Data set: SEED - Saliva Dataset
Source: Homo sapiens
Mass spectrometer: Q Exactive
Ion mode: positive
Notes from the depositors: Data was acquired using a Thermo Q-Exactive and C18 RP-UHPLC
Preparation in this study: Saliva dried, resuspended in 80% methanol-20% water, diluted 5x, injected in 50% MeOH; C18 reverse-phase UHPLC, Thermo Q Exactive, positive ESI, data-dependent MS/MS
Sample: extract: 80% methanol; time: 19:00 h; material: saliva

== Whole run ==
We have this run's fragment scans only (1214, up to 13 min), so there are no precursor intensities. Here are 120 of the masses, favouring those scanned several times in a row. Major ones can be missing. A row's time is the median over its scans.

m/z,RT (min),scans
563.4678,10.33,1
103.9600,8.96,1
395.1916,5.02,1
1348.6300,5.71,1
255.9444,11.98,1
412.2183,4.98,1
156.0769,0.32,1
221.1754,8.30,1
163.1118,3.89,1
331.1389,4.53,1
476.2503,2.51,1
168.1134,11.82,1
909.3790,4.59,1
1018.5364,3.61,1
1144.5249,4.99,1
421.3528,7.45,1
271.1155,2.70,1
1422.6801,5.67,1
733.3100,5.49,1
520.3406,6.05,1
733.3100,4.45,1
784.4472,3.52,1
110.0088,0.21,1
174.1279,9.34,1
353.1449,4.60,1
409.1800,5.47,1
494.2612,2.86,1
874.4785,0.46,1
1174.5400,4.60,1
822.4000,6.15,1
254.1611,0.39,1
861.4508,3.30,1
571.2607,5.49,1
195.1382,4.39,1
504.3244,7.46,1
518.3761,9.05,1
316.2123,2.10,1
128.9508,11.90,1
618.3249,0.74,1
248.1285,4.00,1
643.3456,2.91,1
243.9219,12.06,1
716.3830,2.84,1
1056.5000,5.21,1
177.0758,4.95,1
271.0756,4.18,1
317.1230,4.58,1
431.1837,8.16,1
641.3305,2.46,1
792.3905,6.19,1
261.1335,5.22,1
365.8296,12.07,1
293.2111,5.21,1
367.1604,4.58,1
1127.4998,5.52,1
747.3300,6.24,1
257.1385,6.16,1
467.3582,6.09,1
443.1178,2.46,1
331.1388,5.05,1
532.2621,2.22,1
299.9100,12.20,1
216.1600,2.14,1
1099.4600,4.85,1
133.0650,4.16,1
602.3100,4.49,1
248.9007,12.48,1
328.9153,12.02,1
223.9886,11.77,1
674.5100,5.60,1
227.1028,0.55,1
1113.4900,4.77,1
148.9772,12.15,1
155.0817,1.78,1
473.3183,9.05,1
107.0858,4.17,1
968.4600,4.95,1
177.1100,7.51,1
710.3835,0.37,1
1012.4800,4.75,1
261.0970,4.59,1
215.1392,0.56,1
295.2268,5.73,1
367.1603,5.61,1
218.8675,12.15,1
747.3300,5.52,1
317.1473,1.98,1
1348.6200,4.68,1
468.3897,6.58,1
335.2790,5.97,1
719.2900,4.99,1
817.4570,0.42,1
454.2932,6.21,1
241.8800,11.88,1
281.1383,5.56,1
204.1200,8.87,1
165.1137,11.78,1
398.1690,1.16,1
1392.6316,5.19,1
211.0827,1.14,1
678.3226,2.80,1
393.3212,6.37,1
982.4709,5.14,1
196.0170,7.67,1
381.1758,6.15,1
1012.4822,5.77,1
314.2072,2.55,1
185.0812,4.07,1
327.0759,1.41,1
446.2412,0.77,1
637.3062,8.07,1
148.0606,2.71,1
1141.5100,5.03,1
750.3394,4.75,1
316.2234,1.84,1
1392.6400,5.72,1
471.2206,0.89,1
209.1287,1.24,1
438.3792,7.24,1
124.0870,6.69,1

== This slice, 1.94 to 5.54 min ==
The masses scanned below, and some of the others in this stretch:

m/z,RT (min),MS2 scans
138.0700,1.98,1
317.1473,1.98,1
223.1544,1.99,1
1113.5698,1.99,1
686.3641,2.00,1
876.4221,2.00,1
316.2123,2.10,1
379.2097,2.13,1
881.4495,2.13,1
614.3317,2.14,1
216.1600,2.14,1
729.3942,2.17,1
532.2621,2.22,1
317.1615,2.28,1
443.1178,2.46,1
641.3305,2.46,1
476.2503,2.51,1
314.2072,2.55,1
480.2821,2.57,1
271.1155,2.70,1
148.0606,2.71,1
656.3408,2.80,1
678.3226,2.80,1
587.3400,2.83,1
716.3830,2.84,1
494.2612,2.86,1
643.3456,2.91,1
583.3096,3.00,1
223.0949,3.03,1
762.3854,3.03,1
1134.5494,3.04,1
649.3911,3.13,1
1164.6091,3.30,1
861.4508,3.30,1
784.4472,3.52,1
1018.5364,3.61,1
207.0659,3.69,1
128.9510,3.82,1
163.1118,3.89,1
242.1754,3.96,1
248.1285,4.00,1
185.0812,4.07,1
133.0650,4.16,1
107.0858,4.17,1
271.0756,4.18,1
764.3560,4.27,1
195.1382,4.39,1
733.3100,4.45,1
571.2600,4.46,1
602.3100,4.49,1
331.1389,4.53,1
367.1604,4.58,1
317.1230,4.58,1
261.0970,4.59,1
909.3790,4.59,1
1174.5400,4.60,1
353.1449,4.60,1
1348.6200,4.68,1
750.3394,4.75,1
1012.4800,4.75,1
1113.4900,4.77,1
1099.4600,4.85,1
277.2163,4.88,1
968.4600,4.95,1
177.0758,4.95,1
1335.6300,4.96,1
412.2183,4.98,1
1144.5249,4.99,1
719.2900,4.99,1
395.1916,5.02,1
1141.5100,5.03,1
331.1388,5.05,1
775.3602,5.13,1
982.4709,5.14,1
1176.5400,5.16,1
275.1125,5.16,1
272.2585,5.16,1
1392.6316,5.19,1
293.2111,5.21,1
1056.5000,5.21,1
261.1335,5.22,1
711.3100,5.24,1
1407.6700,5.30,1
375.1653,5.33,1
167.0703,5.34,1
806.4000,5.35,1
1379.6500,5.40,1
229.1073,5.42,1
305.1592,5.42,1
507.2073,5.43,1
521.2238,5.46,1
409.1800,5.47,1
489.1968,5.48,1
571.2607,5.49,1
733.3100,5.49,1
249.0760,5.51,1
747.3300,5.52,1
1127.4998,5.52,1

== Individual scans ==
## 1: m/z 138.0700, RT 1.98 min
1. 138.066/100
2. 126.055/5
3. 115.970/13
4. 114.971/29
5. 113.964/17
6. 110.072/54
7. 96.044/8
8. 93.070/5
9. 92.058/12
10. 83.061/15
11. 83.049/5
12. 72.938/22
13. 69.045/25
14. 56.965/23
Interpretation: No confident match or formula.

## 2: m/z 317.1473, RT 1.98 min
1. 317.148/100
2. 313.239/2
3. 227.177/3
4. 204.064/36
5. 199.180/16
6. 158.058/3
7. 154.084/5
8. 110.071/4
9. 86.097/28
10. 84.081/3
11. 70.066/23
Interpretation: Peaks explained: 204.064 C9H11NNaO3+, 86.097 C5H12N+, 70.066 C4H8N+. Tentatively H-Leu-Tyr-OH, CC(C)CC(N)C(=O)NC(Cc1ccc(O)cc1)C(=O)O or a related isomer (C15H22N2O4, [M+Na]+). (p = 0.66).
Candidates for C15H22N2O4 [M+Na]+, with the chance of each:
- H-Leu-Tyr-OH, CC(C)CC(N)C(=O)NC(Cc1ccc(O)cc1)C(=O)O, p=16%
- Ile-Tyr, CCC(C)C(N)C(=O)NC(Cc1ccc(O)cc1)C(=O)O, p=16%
- H-Tyr-Leu-OH, CC(C)CC(NC(=O)C(N)Cc1ccc(O)cc1)C(=O)O, p=10%
- H-Tyr-Ile-OH, CCC(C)C(NC(=O)C(N)Cc1ccc(O)cc1)C(=O)O, p=5%
- not listed, p=53%

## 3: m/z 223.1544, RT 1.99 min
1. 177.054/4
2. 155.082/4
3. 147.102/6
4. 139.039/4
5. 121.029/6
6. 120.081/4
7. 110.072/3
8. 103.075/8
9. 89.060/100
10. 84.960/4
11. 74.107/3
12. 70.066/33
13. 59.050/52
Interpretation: Small ions: 147.102 C7H15O3+, 103.075 C5H11O2+, 89.060 C4H9O2+, 70.066 C4H8N+, 59.050 C3H7O+. Possible markers: 89.060 (polyethylene glycol unit), 70.066 (proline immonium).

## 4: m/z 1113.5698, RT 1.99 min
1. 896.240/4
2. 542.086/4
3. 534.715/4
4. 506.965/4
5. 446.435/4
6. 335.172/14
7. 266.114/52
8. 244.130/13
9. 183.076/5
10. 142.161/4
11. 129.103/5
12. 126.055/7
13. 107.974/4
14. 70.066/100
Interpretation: Small ions: 126.055 C6H8NO2+, 70.066 C4H8N+. Possible markers: 70.066 (proline immonium).

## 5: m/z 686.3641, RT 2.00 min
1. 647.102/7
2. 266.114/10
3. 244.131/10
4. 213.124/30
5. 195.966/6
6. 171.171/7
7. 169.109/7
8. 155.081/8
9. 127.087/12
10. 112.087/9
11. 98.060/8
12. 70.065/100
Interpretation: Small ions: 127.087 C6H11N2O+, 112.087 C5H10N3+, 70.065 C4H8N+. Possible markers: 70.065 (proline immonium).

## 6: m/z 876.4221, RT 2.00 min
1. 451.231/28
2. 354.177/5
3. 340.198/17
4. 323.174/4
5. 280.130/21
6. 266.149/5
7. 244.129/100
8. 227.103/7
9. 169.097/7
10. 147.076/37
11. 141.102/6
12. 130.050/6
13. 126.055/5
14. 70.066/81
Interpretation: Small ions: 169.097 C8H13N2O2+, 147.076 C5H11N2O3+, 130.050 C5H8NO3+, 126.055 C6H8NO2+, 70.066 C4H8N+. Possible markers: 70.066 (proline immonium).

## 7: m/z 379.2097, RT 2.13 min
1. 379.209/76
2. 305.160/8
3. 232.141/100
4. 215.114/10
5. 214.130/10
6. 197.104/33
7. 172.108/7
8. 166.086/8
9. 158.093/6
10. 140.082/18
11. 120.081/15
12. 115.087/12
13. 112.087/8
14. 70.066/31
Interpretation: Fragments: 232.141 C8H18N5O3+, 197.104 C8H13N4O2+, 70.066 C4H8N+. Likely Gly-Arg-Phe, NCC(=O)NC(CCCN=C(N)N)C(=O)NC(Cc1ccccc1)C(=O)O or a close isomer (C17H26N6O4, [M+H]+). (p = 0.72) Likely class: Polypeptides.

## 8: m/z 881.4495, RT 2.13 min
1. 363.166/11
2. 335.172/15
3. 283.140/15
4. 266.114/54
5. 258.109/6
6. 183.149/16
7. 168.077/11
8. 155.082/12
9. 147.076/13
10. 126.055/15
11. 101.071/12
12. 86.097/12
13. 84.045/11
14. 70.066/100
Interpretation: Small ions: 147.076 C5H11N2O3+, 126.055 C6H8NO2+, 101.071 C4H9N2O+, 86.097 C5H12N+, 70.066 C4H8N+. Possible markers: 70.066 (proline immonium).

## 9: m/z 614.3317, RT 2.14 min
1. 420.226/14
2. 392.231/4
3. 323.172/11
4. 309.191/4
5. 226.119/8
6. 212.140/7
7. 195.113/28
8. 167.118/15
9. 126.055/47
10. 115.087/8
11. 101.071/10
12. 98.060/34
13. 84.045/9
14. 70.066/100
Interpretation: Small ions: 167.118 C9H15N2O+, 126.055 C6H8NO2+, 101.071 C4H9N2O+, 98.060 C5H8NO+, 70.066 C4H8N+. Possible markers: 70.066 (proline immonium).

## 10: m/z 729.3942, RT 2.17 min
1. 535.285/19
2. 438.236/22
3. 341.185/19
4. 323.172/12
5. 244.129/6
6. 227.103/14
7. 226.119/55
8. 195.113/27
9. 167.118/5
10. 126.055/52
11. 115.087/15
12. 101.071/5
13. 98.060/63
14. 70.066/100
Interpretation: Fragments: 98.060 C5H8NO+, 70.066 C4H8N+. Likely formula C35H52N8O9 ([M+H]+, ion C35H53N8O9+). (p = 0.89).
Candidates for C35H52N8O9 [M+H]+, with the chance of each:
- NC(=O)CCC(NC(=O)C1CCCN1C(=O)C1CCCN1C(=O)C1CCCN1C(=O)C1CCCN1C(=O)C1CCCN1)C(=O)N1CCCC1C(=O)O (in silico), p=15%
- not listed, p=85%

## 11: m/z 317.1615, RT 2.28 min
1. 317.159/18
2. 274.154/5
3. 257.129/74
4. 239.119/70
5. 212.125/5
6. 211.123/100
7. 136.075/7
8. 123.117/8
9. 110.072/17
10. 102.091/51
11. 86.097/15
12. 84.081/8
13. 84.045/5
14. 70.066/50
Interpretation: Small ions: 123.117 C9H15+, 102.091 C5H12NO+, 86.097 C5H12N+, 84.081 C5H10N+, 70.066 C4H8N+. Possible markers: 86.097 (leucine or isoleucine immonium), 70.066 (proline immonium). Tentative formulas, best first: C16H21N4O3+ 0.42.

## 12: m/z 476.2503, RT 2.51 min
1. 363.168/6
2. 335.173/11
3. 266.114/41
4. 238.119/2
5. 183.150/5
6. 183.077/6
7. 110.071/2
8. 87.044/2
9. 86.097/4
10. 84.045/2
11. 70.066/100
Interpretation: Tentative composition C23H34N5O6+. Another ion of the same compound would help confirm this. (p = 0.56)

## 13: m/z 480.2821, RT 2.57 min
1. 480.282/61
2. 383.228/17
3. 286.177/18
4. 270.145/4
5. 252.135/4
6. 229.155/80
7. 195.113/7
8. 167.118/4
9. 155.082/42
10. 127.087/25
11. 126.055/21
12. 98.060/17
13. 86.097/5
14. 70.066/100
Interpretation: Small ions: 155.082 C7H11N2O2+, 127.087 C6H11N2O+, 126.055 C6H8NO2+, 98.060 C5H8NO+, 70.066 C4H8N+. Possible markers: 70.066 (proline immonium). Tentative formulas, best first: C23H38N5O6+ 0.14.

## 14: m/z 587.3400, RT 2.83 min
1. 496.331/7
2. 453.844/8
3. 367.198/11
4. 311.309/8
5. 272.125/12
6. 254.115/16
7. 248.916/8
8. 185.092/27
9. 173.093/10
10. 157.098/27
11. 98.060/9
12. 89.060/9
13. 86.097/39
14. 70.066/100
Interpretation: Small ions: 173.093 C7H13N2O3+, 157.098 C7H13N2O2+, 89.060 C4H9O2+, 86.097 C5H12N+, 70.066 C4H8N+. Possible markers: 86.097 (leucine or isoleucine immonium), 70.066 (proline immonium). Tentative formulas, best first: C26H47N6O9+ 0.33.

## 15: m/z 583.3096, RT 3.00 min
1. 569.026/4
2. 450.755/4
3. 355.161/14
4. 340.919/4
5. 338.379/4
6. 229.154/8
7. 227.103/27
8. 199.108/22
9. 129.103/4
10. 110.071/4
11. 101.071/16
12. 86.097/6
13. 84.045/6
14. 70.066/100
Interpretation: Assigned product ions: 227.103 C10H15N2O4+, 199.108 C9H15N2O3+, 101.071 C4H9N2O+, 70.066 C4H8N+. Likely formula C26H42N6O9 ([M+H]+, ion C26H43N6O9+). (p = 0.85)

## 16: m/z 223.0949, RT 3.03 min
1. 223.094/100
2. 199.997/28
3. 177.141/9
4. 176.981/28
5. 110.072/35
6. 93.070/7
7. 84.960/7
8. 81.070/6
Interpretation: Small ions: 110.072 C5H8N3+, 93.070 C7H9+, 81.070 C6H9+. Possible markers: 110.072 (histidine immonium).

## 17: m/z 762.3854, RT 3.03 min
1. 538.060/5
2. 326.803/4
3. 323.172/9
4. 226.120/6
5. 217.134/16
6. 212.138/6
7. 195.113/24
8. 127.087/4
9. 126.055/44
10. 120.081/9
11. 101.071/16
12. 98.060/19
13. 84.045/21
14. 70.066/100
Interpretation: Assigned product ions: 195.113 C10H15N2O2+, 126.055 C6H8NO2+, 101.071 C4H9N2O+, 98.060 C5H8NO+, 84.045 C4H6NO+, 70.066 C4H8N+. Likely formula C39H51N7O9 ([M+H]+, ion C39H52N7O9+). (p = 0.81)

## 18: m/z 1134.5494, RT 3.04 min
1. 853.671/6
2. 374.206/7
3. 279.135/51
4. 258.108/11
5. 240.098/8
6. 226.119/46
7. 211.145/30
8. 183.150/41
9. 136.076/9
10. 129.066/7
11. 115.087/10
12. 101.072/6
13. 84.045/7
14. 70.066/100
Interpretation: Assigned product ions: 226.119 C10H16N3O3+, 183.150 C10H19N2O+, 70.066 C4H8N+. Tentative composition C54H76N11O16+. (p = 0.61)

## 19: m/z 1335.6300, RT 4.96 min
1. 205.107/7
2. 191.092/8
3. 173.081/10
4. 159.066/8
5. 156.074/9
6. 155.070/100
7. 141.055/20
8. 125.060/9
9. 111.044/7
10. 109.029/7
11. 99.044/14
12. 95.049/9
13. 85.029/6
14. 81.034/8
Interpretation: Small ions: 155.070 C8H11O3+, 141.055 C7H9O3+, 125.060 C7H9O2+, 99.044 C5H7O2+, 95.049 C6H7O+.

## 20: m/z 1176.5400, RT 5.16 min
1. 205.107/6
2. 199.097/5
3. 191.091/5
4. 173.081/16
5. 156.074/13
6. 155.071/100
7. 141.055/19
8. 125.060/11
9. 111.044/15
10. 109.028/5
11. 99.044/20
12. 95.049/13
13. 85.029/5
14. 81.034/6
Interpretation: Small ions: 155.071 C8H11O3+, 141.055 C7H9O3+, 111.044 C6H7O2+, 99.044 C5H7O2+, 95.049 C6H7O+.

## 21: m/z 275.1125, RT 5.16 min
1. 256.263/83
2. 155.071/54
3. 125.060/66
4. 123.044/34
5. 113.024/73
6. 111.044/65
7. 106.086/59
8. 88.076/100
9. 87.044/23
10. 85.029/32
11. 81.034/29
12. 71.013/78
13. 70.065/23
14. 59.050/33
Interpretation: Small ions: 125.060 C7H9O2+, 113.024 C5H5O3+, 111.044 C6H7O2+, 88.076 C4H10NO+, 71.013 C3H3O2+.

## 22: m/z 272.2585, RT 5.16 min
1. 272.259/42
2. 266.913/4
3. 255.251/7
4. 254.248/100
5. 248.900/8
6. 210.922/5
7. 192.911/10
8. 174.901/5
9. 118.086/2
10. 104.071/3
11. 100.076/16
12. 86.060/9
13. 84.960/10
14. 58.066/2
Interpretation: Losses from the precursor: H2O to 254.248. Peaks explained: 254.248 C16H32NO+, 100.076 C5H10NO+, 86.060 C4H8NO+. Likely formula C16H33NO2 ([M+H]+, ion C16H34NO2+). (p = 0.79).
Candidates for C16H33NO2 [M+H]+, with the chance of each:
- CCCCCCCCCCCCN1CCOC(O)C1 (in silico), p=11%
- not listed, p=89%

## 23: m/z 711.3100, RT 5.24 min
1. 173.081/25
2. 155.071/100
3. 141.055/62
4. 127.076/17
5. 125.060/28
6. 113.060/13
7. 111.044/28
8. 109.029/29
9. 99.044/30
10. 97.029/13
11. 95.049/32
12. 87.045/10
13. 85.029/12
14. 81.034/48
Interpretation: Small ions: 155.071 C8H11O3+, 141.055 C7H9O3+, 99.044 C5H7O2+, 95.049 C6H7O+, 81.034 C5H5O+. Tentative formulas, best first: C31H51O18+ 0.31.

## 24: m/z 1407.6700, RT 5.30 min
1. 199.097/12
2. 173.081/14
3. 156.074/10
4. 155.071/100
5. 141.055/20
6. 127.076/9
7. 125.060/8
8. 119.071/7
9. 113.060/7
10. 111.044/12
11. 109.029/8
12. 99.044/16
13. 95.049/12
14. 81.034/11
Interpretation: Small ions: 155.071 C8H11O3+, 141.055 C7H9O3+, 111.044 C6H7O2+, 99.044 C5H7O2+, 95.049 C6H7O+.

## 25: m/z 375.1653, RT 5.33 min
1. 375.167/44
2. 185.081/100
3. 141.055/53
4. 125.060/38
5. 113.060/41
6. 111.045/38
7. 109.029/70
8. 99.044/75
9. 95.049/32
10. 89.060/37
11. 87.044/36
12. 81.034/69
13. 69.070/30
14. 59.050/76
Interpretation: Tentative composition C17H27O9+. (p = 0.90)

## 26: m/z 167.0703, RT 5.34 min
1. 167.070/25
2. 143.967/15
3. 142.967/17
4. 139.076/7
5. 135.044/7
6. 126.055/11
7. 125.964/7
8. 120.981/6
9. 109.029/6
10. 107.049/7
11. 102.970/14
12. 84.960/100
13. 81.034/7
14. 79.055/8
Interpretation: Assigned product ions: 139.076 C8H11O2+, 135.044 C8H7O2+, 109.029 C6H5O2+, 107.049 C7H7O+, 81.034 C5H5O+, 79.055 C6H7+. Tentative composition C9H11O3+. Some main peaks are unassigned, so the spectrum may be mixed.

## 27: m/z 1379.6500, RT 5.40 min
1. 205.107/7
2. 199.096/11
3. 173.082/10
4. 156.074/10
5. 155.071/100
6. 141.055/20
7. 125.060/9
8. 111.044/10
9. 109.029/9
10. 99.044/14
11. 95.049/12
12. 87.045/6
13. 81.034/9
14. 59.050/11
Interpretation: Tentative composition C65H103O31+. (p = 0.82)

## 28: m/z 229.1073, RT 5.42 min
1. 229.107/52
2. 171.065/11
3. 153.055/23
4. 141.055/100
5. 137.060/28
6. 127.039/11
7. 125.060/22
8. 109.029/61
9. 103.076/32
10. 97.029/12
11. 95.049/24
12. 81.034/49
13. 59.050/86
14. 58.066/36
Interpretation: Assigned ions: 141.055 C7H9O3+, 59.050 C3H7O+. The ion is C11H17O5+. (p = 0.96)

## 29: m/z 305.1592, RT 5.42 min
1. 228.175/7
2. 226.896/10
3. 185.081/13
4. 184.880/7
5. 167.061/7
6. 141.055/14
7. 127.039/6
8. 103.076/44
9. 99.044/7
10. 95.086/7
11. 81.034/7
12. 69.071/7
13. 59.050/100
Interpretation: Tentative formulas, best first: C14H25O7+ 0.84. If right, neutral C14H24O7, [M+H]+. Assuming C14H25O7+: assigned ions: 103.076 C5H11O2+, 59.050 C3H7O+.

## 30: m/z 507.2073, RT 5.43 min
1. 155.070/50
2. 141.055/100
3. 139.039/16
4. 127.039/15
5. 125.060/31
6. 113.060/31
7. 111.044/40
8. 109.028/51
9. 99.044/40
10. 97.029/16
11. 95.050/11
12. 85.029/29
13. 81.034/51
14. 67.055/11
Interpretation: Fragments: 155.070 C8H11O3+, 141.055 C7H9O3+, 109.028 C6H5O2+, 81.034 C5H5O+. The ion is C22H35O13+. (p = 0.94)

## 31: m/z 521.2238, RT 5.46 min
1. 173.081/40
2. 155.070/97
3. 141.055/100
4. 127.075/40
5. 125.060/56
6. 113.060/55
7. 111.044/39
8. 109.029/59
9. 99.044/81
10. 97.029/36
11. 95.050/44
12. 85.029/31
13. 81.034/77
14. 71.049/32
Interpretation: Peaks explained: 155.070 C8H11O3+, 141.055 C7H9O3+, 125.060 C7H9O2+, 109.029 C6H5O2+, 99.044 C5H7O2+, 81.034 C5H5O+. The ion is C23H37O13+. (p = 0.93)

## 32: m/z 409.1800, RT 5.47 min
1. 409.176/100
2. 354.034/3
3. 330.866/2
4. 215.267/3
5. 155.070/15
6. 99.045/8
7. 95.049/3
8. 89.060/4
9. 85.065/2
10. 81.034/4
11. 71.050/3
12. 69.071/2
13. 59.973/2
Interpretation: Tentative formulas, best first: C28H25O3+ 0.68. Assuming C28H25O3+: fragments: 155.070 C8H11O3+, 99.045 C5H7O2+.

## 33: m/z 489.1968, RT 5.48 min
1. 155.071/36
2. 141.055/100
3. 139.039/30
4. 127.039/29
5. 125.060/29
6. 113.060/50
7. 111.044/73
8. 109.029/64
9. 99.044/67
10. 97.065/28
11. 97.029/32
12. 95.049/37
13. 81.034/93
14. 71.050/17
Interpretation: Assigned product ions: 141.055 C7H9O3+, 111.044 C6H7O2+, 99.044 C5H7O2+, 81.034 C5H5O+. Tentative composition C22H33O12+. (p = 0.81)

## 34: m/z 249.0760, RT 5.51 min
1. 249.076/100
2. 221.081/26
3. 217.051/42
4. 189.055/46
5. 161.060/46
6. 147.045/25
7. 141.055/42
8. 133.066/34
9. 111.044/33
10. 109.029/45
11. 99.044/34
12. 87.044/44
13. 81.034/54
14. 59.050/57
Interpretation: Peaks explained: 81.034 C5H5O+, 59.050 C3H7O+. The ion is C13H13O5+. (p = 0.93)

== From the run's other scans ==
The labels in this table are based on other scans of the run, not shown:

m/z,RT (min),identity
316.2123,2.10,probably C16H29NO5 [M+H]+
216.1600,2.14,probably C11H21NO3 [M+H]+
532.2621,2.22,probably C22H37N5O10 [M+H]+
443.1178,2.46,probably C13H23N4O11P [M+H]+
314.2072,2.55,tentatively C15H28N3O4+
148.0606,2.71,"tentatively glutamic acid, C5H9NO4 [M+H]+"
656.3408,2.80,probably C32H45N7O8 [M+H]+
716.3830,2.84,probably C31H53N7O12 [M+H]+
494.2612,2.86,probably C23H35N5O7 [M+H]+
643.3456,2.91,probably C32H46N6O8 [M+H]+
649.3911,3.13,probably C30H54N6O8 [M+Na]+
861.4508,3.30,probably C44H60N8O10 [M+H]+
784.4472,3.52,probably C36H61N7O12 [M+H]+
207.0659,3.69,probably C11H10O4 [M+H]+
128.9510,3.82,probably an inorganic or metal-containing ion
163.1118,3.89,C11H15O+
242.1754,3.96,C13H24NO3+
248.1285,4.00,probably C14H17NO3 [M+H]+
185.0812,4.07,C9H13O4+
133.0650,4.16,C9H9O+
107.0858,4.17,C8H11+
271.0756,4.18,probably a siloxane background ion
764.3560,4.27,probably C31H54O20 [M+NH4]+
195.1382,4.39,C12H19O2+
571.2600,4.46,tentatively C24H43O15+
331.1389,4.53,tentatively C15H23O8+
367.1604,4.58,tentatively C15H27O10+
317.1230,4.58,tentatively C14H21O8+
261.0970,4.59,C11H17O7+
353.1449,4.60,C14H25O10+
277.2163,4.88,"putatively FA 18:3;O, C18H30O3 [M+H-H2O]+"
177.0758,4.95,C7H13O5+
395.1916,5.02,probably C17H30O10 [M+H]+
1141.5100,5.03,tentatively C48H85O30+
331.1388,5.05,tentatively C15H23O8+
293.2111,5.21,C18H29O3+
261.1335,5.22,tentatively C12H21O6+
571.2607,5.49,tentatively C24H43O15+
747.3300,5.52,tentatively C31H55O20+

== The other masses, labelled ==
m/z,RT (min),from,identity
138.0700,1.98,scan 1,unknown
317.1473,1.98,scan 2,"tentatively H-Leu-Tyr-OH or an isomer, C15H22N2O4 [M+Na]+"
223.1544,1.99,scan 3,unknown
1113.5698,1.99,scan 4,unknown
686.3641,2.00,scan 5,unknown
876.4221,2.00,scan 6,unknown
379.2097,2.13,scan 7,"likely Gly-Arg-Phe or an isomer, C17H26N6O4 [M+H]+"
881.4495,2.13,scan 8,unknown
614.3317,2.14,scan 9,unknown
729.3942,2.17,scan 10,probably C35H52N8O9 [M+H]+
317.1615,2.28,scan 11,unknown
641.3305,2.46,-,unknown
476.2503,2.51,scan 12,tentatively C23H34N5O6+
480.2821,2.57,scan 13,unknown
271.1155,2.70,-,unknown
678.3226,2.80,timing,probably [M+Na]+ of the molecule that gives 656.3408 (C32H45N7O8)
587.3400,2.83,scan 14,unknown
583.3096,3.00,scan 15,probably C26H42N6O9 [M+H]+
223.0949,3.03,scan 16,unknown
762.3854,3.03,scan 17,probably C39H51N7O9 [M+H]+
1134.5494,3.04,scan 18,tentatively C54H76N11O16+
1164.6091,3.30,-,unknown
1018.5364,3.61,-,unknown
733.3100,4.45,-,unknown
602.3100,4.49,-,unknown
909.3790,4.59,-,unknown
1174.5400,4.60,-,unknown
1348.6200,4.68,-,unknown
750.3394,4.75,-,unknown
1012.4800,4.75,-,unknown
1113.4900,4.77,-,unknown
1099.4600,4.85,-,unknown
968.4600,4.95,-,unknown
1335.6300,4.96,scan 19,unknown
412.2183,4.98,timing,probably [M+NH4]+ of the molecule that gives 395.1916 (C17H30O10)
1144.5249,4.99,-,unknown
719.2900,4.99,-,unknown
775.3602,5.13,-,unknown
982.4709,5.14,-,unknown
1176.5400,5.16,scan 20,unknown
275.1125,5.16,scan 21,unknown
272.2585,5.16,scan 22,probably C16H33NO2 [M+H]+
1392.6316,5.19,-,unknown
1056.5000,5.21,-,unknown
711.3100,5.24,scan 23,unknown
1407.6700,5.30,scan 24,unknown
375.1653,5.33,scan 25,tentatively C17H27O9+
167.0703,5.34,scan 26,tentatively C9H11O3+ (the spectrum may be mixed)
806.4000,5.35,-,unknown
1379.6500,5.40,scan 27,tentatively C65H103O31+
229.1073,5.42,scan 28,C11H17O5+
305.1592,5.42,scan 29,unknown
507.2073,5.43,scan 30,C22H35O13+
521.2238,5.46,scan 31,C23H37O13+
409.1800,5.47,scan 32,unknown
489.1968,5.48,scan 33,tentatively C22H33O12+
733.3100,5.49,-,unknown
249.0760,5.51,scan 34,C13H13O5+
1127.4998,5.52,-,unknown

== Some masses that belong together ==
- At 2.80 min, 2 masses probably come from one molecule, C32H45N7O8: 656.3408 [M+H]+ and 678.3226 [M+Na]+.
- At 5.02 min, 2 masses probably come from one molecule, C17H30O10: 395.1916 [M+H]+ and 412.2183 [M+NH4]+.